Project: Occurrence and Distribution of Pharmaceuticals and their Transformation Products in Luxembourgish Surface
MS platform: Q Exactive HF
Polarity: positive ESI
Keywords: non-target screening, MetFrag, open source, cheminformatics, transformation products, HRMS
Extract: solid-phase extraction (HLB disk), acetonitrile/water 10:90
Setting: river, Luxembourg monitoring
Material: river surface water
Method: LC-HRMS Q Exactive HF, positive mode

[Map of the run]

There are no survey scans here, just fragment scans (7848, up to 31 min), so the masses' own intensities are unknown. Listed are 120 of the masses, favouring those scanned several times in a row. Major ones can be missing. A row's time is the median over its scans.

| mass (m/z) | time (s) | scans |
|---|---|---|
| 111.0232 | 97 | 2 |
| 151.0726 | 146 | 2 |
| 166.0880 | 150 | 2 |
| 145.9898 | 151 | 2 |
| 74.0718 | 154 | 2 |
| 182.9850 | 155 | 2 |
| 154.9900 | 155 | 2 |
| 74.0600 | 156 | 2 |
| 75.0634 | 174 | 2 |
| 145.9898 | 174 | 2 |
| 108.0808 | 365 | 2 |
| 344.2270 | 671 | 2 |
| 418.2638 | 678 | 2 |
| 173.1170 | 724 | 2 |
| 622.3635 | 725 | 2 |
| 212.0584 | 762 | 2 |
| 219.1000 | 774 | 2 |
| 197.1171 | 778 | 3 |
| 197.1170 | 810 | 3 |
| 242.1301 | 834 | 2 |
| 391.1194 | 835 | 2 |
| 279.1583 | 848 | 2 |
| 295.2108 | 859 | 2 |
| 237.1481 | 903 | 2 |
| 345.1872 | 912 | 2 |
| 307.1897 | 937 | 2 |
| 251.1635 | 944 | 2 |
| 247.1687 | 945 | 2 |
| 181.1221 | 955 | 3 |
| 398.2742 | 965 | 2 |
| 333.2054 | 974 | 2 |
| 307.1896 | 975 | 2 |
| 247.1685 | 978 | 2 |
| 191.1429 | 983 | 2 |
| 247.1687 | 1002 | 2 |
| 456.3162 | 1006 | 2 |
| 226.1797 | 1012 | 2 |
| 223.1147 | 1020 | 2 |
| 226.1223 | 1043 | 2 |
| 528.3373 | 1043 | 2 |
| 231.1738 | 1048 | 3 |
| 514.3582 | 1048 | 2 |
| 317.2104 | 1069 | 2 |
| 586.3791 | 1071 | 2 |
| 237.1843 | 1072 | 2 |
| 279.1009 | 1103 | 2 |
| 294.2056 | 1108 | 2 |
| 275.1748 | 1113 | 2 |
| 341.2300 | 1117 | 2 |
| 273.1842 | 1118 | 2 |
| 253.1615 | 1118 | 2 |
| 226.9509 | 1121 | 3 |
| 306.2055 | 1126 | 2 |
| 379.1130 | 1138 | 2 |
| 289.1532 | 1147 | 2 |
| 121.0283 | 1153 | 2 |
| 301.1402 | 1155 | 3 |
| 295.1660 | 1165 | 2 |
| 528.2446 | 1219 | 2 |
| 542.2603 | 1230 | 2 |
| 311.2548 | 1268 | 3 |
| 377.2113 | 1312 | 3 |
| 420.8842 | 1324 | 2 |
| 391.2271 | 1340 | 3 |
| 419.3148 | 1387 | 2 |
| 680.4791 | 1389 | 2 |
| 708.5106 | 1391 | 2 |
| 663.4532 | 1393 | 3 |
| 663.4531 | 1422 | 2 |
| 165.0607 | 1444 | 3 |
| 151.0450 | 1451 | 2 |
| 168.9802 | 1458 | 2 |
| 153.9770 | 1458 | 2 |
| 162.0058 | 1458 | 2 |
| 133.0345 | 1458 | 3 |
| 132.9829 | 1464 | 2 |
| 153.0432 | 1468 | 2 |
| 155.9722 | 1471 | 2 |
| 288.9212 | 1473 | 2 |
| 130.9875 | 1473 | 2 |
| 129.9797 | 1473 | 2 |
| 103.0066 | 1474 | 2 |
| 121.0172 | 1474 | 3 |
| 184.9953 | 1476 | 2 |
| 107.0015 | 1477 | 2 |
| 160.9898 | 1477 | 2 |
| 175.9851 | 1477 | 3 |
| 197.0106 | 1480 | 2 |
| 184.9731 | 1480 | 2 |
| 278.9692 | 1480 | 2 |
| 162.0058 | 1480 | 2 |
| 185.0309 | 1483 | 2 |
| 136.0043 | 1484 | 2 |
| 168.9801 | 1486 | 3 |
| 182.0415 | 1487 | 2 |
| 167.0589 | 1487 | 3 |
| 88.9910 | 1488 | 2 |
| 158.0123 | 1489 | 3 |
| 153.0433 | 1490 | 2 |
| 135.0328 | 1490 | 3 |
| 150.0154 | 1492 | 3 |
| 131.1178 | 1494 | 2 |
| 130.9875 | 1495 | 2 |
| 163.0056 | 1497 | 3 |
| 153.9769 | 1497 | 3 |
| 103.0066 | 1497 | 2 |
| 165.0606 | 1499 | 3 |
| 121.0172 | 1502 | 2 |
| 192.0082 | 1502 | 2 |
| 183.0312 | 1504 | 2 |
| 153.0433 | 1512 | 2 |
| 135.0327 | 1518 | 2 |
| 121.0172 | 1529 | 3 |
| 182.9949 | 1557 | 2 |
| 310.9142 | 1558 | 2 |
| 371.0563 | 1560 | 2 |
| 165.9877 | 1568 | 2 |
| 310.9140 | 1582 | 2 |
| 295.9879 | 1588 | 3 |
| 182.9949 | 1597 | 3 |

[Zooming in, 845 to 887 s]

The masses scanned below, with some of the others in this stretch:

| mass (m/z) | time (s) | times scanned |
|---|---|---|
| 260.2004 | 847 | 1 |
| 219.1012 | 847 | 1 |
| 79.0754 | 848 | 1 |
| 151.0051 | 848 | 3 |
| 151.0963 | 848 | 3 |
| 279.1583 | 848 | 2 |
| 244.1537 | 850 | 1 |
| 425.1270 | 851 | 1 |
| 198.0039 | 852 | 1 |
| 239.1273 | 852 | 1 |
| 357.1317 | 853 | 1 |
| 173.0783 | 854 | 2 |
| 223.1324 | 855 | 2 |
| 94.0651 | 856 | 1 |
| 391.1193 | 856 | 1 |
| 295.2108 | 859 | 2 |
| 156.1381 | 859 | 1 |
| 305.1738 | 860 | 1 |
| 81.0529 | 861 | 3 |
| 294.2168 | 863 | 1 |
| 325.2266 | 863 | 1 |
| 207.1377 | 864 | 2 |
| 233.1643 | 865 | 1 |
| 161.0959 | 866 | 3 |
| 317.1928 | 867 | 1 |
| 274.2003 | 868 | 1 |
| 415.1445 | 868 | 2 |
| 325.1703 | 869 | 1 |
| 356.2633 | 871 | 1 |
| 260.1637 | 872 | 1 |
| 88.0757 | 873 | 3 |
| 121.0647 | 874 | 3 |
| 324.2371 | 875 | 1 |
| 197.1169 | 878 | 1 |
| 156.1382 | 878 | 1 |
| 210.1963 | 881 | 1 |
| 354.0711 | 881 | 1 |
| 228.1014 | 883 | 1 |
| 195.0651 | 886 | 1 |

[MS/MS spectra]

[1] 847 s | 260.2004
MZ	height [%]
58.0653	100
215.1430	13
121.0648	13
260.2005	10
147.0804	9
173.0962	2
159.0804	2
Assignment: [M+H-H2O]+ of Venlafaxine (C17H27NO2); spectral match. COc1ccc(C(CN(C)C)C2(O)CCCCC2)cc1.
Peak formulas, by exact mass:
260.2005: precursor
215.1430: C15H19O+
173.0962: C12H13O+
159.0804: C11H11O+
147.0804: C10H11O+
121.0648: C8H9O+
58.0653: C3H8N+ dimethyliminium

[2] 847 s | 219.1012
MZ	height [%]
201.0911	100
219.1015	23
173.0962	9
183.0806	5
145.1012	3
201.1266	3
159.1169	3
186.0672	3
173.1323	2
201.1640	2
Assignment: Composition C13H15O3+; not identified further. Estimated probability 1.00.
Peak formulas, by exact mass:
219.1015: precursor
201.0911: C13H13O2+
183.0806: C13H11O+
173.0962: C12H13O+

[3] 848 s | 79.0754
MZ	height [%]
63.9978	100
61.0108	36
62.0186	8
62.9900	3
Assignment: Best ion formula, uncertain: C3H11O2+. This ion alone may not settle the call.

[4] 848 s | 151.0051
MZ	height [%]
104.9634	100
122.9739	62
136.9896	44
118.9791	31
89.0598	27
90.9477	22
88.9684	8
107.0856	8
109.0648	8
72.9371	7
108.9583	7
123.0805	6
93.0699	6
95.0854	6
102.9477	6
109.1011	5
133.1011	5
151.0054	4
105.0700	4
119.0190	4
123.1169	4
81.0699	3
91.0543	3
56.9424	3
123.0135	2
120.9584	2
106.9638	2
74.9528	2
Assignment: Reads as inorganic or metal-containing ion. Estimated probability 0.80.

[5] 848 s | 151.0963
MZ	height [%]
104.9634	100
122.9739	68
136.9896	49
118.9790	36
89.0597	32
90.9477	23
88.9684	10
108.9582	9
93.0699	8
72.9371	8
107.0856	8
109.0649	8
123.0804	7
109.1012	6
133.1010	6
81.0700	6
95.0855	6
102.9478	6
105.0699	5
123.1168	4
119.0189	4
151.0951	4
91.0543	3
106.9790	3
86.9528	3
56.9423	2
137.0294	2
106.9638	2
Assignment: Likely formula C6H14O4 ([M+H]+, ion C6H15O4+). Much of the strong signal is not assigned to this ion.

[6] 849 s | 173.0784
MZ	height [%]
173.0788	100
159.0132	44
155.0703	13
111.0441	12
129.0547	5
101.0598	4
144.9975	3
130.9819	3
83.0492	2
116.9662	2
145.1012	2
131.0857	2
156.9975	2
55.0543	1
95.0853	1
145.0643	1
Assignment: Best ion formula, uncertain: C6H14NaO4+. This spectrum alone may not be enough to confirm it.

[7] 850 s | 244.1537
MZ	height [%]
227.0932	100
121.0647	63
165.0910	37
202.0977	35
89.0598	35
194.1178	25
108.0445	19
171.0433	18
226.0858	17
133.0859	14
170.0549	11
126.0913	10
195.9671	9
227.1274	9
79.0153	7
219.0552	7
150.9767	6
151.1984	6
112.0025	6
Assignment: Best ion formula, uncertain: C12H22NO4+. This scan alone may not settle the call. Estimated probability 0.86.
Peak formulas, by exact mass:
227.1274: C12H19O4+
194.1178: C11H16NO2+
165.0910: C10H13O2+
133.0859: C6H13O3+
121.0647: C8H9O+
89.0598: C4H9O2+

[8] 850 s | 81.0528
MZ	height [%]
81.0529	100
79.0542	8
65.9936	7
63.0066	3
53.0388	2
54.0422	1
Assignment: Best ion formula, uncertain: C5H6N+. The selected precursor is its M+1 isotope peak.

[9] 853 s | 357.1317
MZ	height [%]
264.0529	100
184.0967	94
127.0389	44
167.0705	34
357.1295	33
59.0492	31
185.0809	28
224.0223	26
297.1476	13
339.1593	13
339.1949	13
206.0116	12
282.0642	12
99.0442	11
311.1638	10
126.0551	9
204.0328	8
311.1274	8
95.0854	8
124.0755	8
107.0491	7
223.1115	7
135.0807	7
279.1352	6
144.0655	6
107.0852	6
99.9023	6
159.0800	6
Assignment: C12H21NO8S, [M+NH4]+: topiramate or an isomer (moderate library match). O1CC2OC(C)(C)OC2C2OC(C)(C)OC12COS(N)(=O)=O.
Peak formulas, by exact mass:
357.1295: precursor
282.0642: C9H16NO7S+
264.0529: C9H14NO6S+
224.0223: C6H10NO6S+
185.0809: C9H13O4+
184.0967: C9H14NO3+
167.0705: C9H11O3+
127.0389: C6H7O3+
99.0442: C5H7O2+
59.0492: C3H7O+

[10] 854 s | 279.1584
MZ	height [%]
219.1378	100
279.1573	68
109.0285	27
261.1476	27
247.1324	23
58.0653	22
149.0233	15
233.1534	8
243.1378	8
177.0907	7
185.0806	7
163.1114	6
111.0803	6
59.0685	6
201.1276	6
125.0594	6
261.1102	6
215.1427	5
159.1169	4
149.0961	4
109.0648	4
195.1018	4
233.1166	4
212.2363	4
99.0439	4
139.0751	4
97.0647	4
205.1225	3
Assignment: Composition C16H23O4+; not identified further. Estimated probability 1.00.
Peak formulas, by exact mass:
279.1573: precursor
261.1476: C16H21O3+
247.1324: C15H19O3+
243.1378: C16H19O2+
233.1534: C15H21O2+
219.1378: C14H19O2+
215.1427: C15H19O+
201.1276: C14H17O+
195.1018: C11H15O3+
185.0806: C9H13O4+
177.0907: C11H13O2+
163.1114: C11H15O+
159.1169: C12H15+
149.0961: C10H13O+
149.0233: C8H5O3+
125.0594: C7H9O2+
111.0803: C7H11O+
109.0648: C7H9O+
109.0285: C6H5O2+

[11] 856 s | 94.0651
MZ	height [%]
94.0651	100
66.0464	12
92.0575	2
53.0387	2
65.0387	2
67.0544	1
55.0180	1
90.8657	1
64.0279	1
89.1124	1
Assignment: Composition C6H8N+; not identified further. Estimated probability 1.00.
Peak formulas, by exact mass:
94.0651: precursor
67.0544: C5H7+
65.0387: C5H5+
53.0387: C4H5+

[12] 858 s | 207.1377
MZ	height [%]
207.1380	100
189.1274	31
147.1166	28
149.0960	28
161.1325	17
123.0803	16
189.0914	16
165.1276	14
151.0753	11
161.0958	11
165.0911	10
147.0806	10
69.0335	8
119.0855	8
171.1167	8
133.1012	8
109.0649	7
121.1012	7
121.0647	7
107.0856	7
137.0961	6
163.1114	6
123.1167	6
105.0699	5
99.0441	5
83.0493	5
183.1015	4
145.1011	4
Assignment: Likely formula C13H18O2 ([M+H]+, ion C13H19O2+). Estimated probability 0.77.
Peak formulas, by exact mass:
207.1380: precursor
189.1274: C13H17O+
171.1167: C13H15+
165.1276: C11H17O+
165.0911: C10H13O2+
163.1114: C11H15O+
161.1325: C12H17+
161.0958: C11H13O+
151.0753: C9H11O2+
149.0960: C10H13O+
147.1166: C11H15+
147.0806: C10H11O+
145.1011: C11H13+
137.0961: C9H13O+
133.1012: C10H13+
123.1167: C9H15+
123.0803: C8H11O+
121.1012: C9H13+
121.0647: C8H9O+
119.0855: C9H11+
109.0649: C7H9O+
107.0856: C8H11+
105.0699: C8H9+
99.0441: C5H7O2+
83.0493: C5H7O+
69.0335: C4H5O+
Ranked candidates for C13H18O2 [M+H]+:
4-Oxo-b-ionone, CC(=O)C=CC1=C(C)C(=O)CCC1(C)C (7%)
CC1=CCC2(O1)C(C)=CC(=O)CC2(C)C (6%)
3,5,5-trimethyl-4-[(E)-3-oxobut-1-enyl]cyclohex-3-en-1-one, CC(=O)C=CC1=C(C)CC(=O)CC1(C)C (5%)
not listed (82%)

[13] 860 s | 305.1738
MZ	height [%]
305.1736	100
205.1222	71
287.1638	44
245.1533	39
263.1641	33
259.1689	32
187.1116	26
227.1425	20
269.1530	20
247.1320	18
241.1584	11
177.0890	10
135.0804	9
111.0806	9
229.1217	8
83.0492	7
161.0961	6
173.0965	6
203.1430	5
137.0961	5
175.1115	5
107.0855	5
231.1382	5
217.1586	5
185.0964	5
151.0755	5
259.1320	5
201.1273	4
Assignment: Composition C18H25O4+; not identified further. Estimated probability 1.00.
Peak formulas, by exact mass:
305.1736: precursor
287.1638: C18H23O3+
269.1530: C18H21O2+
263.1641: C16H23O3+
259.1689: C17H23O2+
259.1320: C16H19O3+
247.1320: C15H19O3+
245.1533: C16H21O2+
241.1584: C17H21O+
231.1382: C15H19O2+
229.1217: C15H17O2+
227.1425: C16H19O+
217.1586: C15H21O+
205.1222: C13H17O2+
203.1430: C14H19O+
201.1273: C14H17O+
187.1116: C13H15O+
185.0964: C13H13O+
175.1115: C12H15O+
173.0965: C12H13O+
161.0961: C11H13O+
151.0755: C9H11O2+
137.0961: C9H13O+
135.0804: C9H11O+
111.0806: C7H11O+
107.0855: C8H11+
83.0492: C5H7O+

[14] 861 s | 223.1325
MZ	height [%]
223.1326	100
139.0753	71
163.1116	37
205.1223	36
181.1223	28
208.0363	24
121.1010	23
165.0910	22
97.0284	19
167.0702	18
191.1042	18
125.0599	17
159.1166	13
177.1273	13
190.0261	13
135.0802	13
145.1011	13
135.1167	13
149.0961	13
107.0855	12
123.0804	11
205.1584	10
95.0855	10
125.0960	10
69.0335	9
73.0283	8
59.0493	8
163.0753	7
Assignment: Composition C13H19O3+; not identified further. Estimated probability 1.00.
Peak formulas, by exact mass:
223.1326: precursor
205.1223: C13H17O2+
181.1223: C11H17O2+
177.1273: C12H17O+
167.0702: C9H11O3+
165.0910: C10H13O2+
163.1116: C11H15O+
163.0753: C10H11O2+
159.1166: C12H15+
149.0961: C10H13O+
145.1011: C11H13+
139.0753: C8H11O2+
135.1167: C10H15+
135.0802: C9H11O+
125.0960: C8H13O+
125.0599: C7H9O2+
123.0804: C8H11O+
121.1010: C9H13+
107.0855: C8H11+
97.0284: C5H5O2+
95.0855: C7H11+
73.0283: C3H5O2+
69.0335: C4H5O+
59.0493: C3H7O+

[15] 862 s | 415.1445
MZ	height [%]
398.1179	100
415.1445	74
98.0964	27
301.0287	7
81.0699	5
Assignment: C17H20F6N2O3, seen as [M+H]+; assigned to flecainide, O=C(NCC1CCCCN1)c1cc(OCC(F)(F)F)ccc1OCC(F)(F)F. Estimated probability 0.95.
Peak formulas, by exact mass:
415.1445: precursor
398.1179: C17H18F6NO3+
301.0287: C11H7F6O3+ (*C(=O)c1cc(OCC(F)(F)F)ccc1OCC(F)(F)F)
98.0964: C6H12N+ (*CC1CCCCN1)
81.0699: C6H9+
Ranked candidates for C17H20F6N2O3 [M+H]+:
flecainide, O=C(NCC1CCCCN1)c1cc(OCC(F)(F)F)ccc1OCC(F)(F)F (95%)
not listed (5%)

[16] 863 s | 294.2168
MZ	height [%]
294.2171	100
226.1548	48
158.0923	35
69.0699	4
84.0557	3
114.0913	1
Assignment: Ranked ion formulas (unconfirmed): C16H28N3O2+, score 0.67. Assuming C16H28N3O2+: fragments: 226.1548 C11H20N3O2+, 158.0923 C6H12N3O2+, 84.0557 C3H6N3+, 69.0699 C5H9+. Precursor loses C5H8 to 226.1548.

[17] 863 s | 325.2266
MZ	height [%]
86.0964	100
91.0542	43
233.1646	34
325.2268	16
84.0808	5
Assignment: Level 2: Denatonium | C21H29N2O | [M]+ | CC[N+](CC)(CC(=O)Nc1c(C)cccc1C)Cc1ccccc1 No standard was run, so an isomer is possible.
Peak formulas, by exact mass:
325.2268: precursor
233.1646: C14H21N2O+
91.0542: C7H7+ benzyl/tropylium
86.0964: C5H12N+
84.0808: C5H10N+

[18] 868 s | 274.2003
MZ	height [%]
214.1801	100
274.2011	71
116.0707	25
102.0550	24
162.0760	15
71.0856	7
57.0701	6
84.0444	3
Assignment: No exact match. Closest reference: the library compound, CCCCCCCCNC(CC(=O)O)C(=O)O ([M+H]+ 246.1700), shifted by +28.0313 (+C2H4). That gives C14H27NO4 ([M+H]+). Treat the relationship as a lead only.
Peak formulas, by exact mass:
274.2011: precursor
214.1801: C12H24NO2+
162.0760: C6H12NO4+
116.0707: C5H10NO2+
102.0550: C4H8NO2+
84.0444: C4H6NO+
71.0856: C5H11+
57.0701: C4H9+

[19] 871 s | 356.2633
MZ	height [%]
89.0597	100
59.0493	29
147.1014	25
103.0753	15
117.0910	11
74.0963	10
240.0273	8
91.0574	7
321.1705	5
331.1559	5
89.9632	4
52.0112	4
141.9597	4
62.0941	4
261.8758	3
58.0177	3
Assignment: Likely formula C16H34O7 ([M+NH4]+, ion C16H38NO7+). Estimated probability 0.96.
Peak formulas, by exact mass:
147.1014: C7H15O3+
117.0910: C6H13O2+
103.0753: C5H11O2+
89.0597: C4H9O2+
59.0493: C3H7O+
Ranked candidates for C16H34O7 [M+NH4]+:
CC(O)COC(C)COC(C)COC(C)COCCOCCO (35%)
CC(CO)OCC(C)OCC(C)OCC(C)OCCOCCO (in silico) (13%)
CC(COCCO)OCC(C)OCC(C)OCC(C)OCCO (4%)
not listed (48%)

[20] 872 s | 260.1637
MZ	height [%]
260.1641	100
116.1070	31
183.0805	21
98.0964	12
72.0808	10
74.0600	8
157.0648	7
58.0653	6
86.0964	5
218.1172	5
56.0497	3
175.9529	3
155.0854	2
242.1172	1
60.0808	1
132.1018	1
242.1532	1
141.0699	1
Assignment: Likely formula C16H21NO2 ([M+H]+, ion C16H22NO2+). Estimated probability 1.00.
Peak formulas, by exact mass:
260.1641: precursor
218.1172: C13H16NO2+
183.0805: C13H11O+
157.0648: C11H9O+
155.0854: C12H11+
116.1070: C6H14NO+
98.0964: C6H12N+
86.0964: C5H12N+
74.0600: C3H8NO+
72.0808: C4H10N+
58.0653: C3H8N+
56.0497: C3H6N+

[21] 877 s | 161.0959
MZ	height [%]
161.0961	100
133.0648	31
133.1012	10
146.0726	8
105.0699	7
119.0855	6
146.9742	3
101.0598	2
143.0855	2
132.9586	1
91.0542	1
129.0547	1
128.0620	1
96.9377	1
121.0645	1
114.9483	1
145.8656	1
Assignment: Composition C11H13O+; not identified further. Estimated probability 1.00.
Peak formulas, by exact mass:
161.0961: precursor
146.0726: C10H10O+•
143.0855: C11H11+
133.1012: C10H13+
133.0648: C9H9O+
119.0855: C9H11+
105.0699: C8H9+
91.0542: C7H7+

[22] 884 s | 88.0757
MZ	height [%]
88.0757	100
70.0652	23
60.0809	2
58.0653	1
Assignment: Likely formula C4H9NO ([M+H]+, ion C4H10NO+). Estimated probability 0.98.
Peak formulas, by exact mass:
88.0757: precursor
70.0652: C4H8N+
60.0809: C3H10N+
Ranked candidates for C4H9NO [M+H]+:
2-(1-Aziridinyl)ethanol, OCCN1CC1 (18%)
3-aminobut-3-en-2-ol, C=C(N)C(C)O (9%)
(1-methylaziridin-2-yl)methanol, CN1CC1CO (8%)
not listed (65%)

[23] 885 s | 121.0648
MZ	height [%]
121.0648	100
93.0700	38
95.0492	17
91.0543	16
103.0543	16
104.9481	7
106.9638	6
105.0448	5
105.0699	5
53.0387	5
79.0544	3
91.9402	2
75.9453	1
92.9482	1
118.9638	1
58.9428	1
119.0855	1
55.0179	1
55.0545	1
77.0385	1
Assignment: Composition C8H9O+; not identified further. Estimated probability 1.00.
Peak formulas, by exact mass:
121.0648: precursor
103.0543: C8H7+
95.0492: C6H7O+
93.0700: C7H9+
91.0543: C7H7+
79.0544: C6H7+
53.0387: C4H5+

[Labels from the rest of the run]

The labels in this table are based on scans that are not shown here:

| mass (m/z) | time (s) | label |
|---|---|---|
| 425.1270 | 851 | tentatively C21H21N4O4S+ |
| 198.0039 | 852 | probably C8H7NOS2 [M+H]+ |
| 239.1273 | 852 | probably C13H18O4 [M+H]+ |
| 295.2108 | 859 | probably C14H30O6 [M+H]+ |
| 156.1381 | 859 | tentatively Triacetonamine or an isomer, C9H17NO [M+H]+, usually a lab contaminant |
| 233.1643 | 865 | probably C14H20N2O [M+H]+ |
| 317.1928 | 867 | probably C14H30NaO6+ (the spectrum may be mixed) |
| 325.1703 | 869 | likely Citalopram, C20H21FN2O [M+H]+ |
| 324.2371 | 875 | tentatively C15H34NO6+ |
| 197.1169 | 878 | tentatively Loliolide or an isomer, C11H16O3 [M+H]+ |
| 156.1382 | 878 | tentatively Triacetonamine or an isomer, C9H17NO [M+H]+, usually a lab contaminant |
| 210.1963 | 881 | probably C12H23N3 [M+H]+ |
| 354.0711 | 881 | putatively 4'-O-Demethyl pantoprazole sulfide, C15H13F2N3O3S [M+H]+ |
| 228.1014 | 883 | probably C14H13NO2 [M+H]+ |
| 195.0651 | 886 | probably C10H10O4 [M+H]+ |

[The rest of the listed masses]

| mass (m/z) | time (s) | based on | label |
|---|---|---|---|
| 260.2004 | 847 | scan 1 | putatively Venlafaxine, C17H27NO2 [M+H-H2O]+ |
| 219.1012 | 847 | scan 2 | C13H15O3+ |
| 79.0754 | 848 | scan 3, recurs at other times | tentatively C3H11O2+ (perhaps background, or a peak's tail) |
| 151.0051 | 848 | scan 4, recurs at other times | probably an inorganic or metal-containing ion (perhaps background, or a peak's tail) |
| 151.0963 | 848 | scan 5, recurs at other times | probably C6H14O4 [M+H]+ (the spectrum may be mixed) (perhaps background, or a peak's tail) |
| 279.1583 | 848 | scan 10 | C16H23O4+ |
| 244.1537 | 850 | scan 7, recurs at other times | tentatively C12H22NO4+ (perhaps background, or a peak's tail) |
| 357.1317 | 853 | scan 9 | tentatively topiramate or an isomer, C12H21NO8S [M+NH4]+ |
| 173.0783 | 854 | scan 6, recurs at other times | tentatively C6H14NaO4+ (perhaps background, or a peak's tail) |
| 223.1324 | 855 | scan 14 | C13H19O3+ |
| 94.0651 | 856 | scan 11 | C6H8N+ |
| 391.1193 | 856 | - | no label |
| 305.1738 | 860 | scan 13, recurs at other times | C18H25O4+ (perhaps background, or a peak's tail) |
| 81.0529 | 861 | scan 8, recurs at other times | perhaps an isotope peak of C5H6N+ (perhaps background, or a peak's tail) |
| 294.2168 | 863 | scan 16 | no label |
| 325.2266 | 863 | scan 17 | putatively Denatonium, C21H29N2O [M]+, usually a lab contaminant |
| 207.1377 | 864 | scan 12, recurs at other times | probably C13H18O2 [M+H]+ (perhaps background, or a peak's tail) |
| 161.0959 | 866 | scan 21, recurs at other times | C11H13O+ (perhaps background, or a peak's tail) |
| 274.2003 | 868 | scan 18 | probably C14H27NO4 [M+H]+ |
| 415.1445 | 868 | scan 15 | flecainide, C17H20F6N2O3 [M+H]+ |
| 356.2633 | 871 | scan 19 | probably C16H34O7 [M+NH4]+ |
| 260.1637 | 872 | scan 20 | probably C16H21NO2 [M+H]+ |
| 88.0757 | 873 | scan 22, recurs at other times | probably C4H9NO [M+H]+ (perhaps background, or a peak's tail) |
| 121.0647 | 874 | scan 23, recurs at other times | C8H9O+ (perhaps background, or a peak's tail) |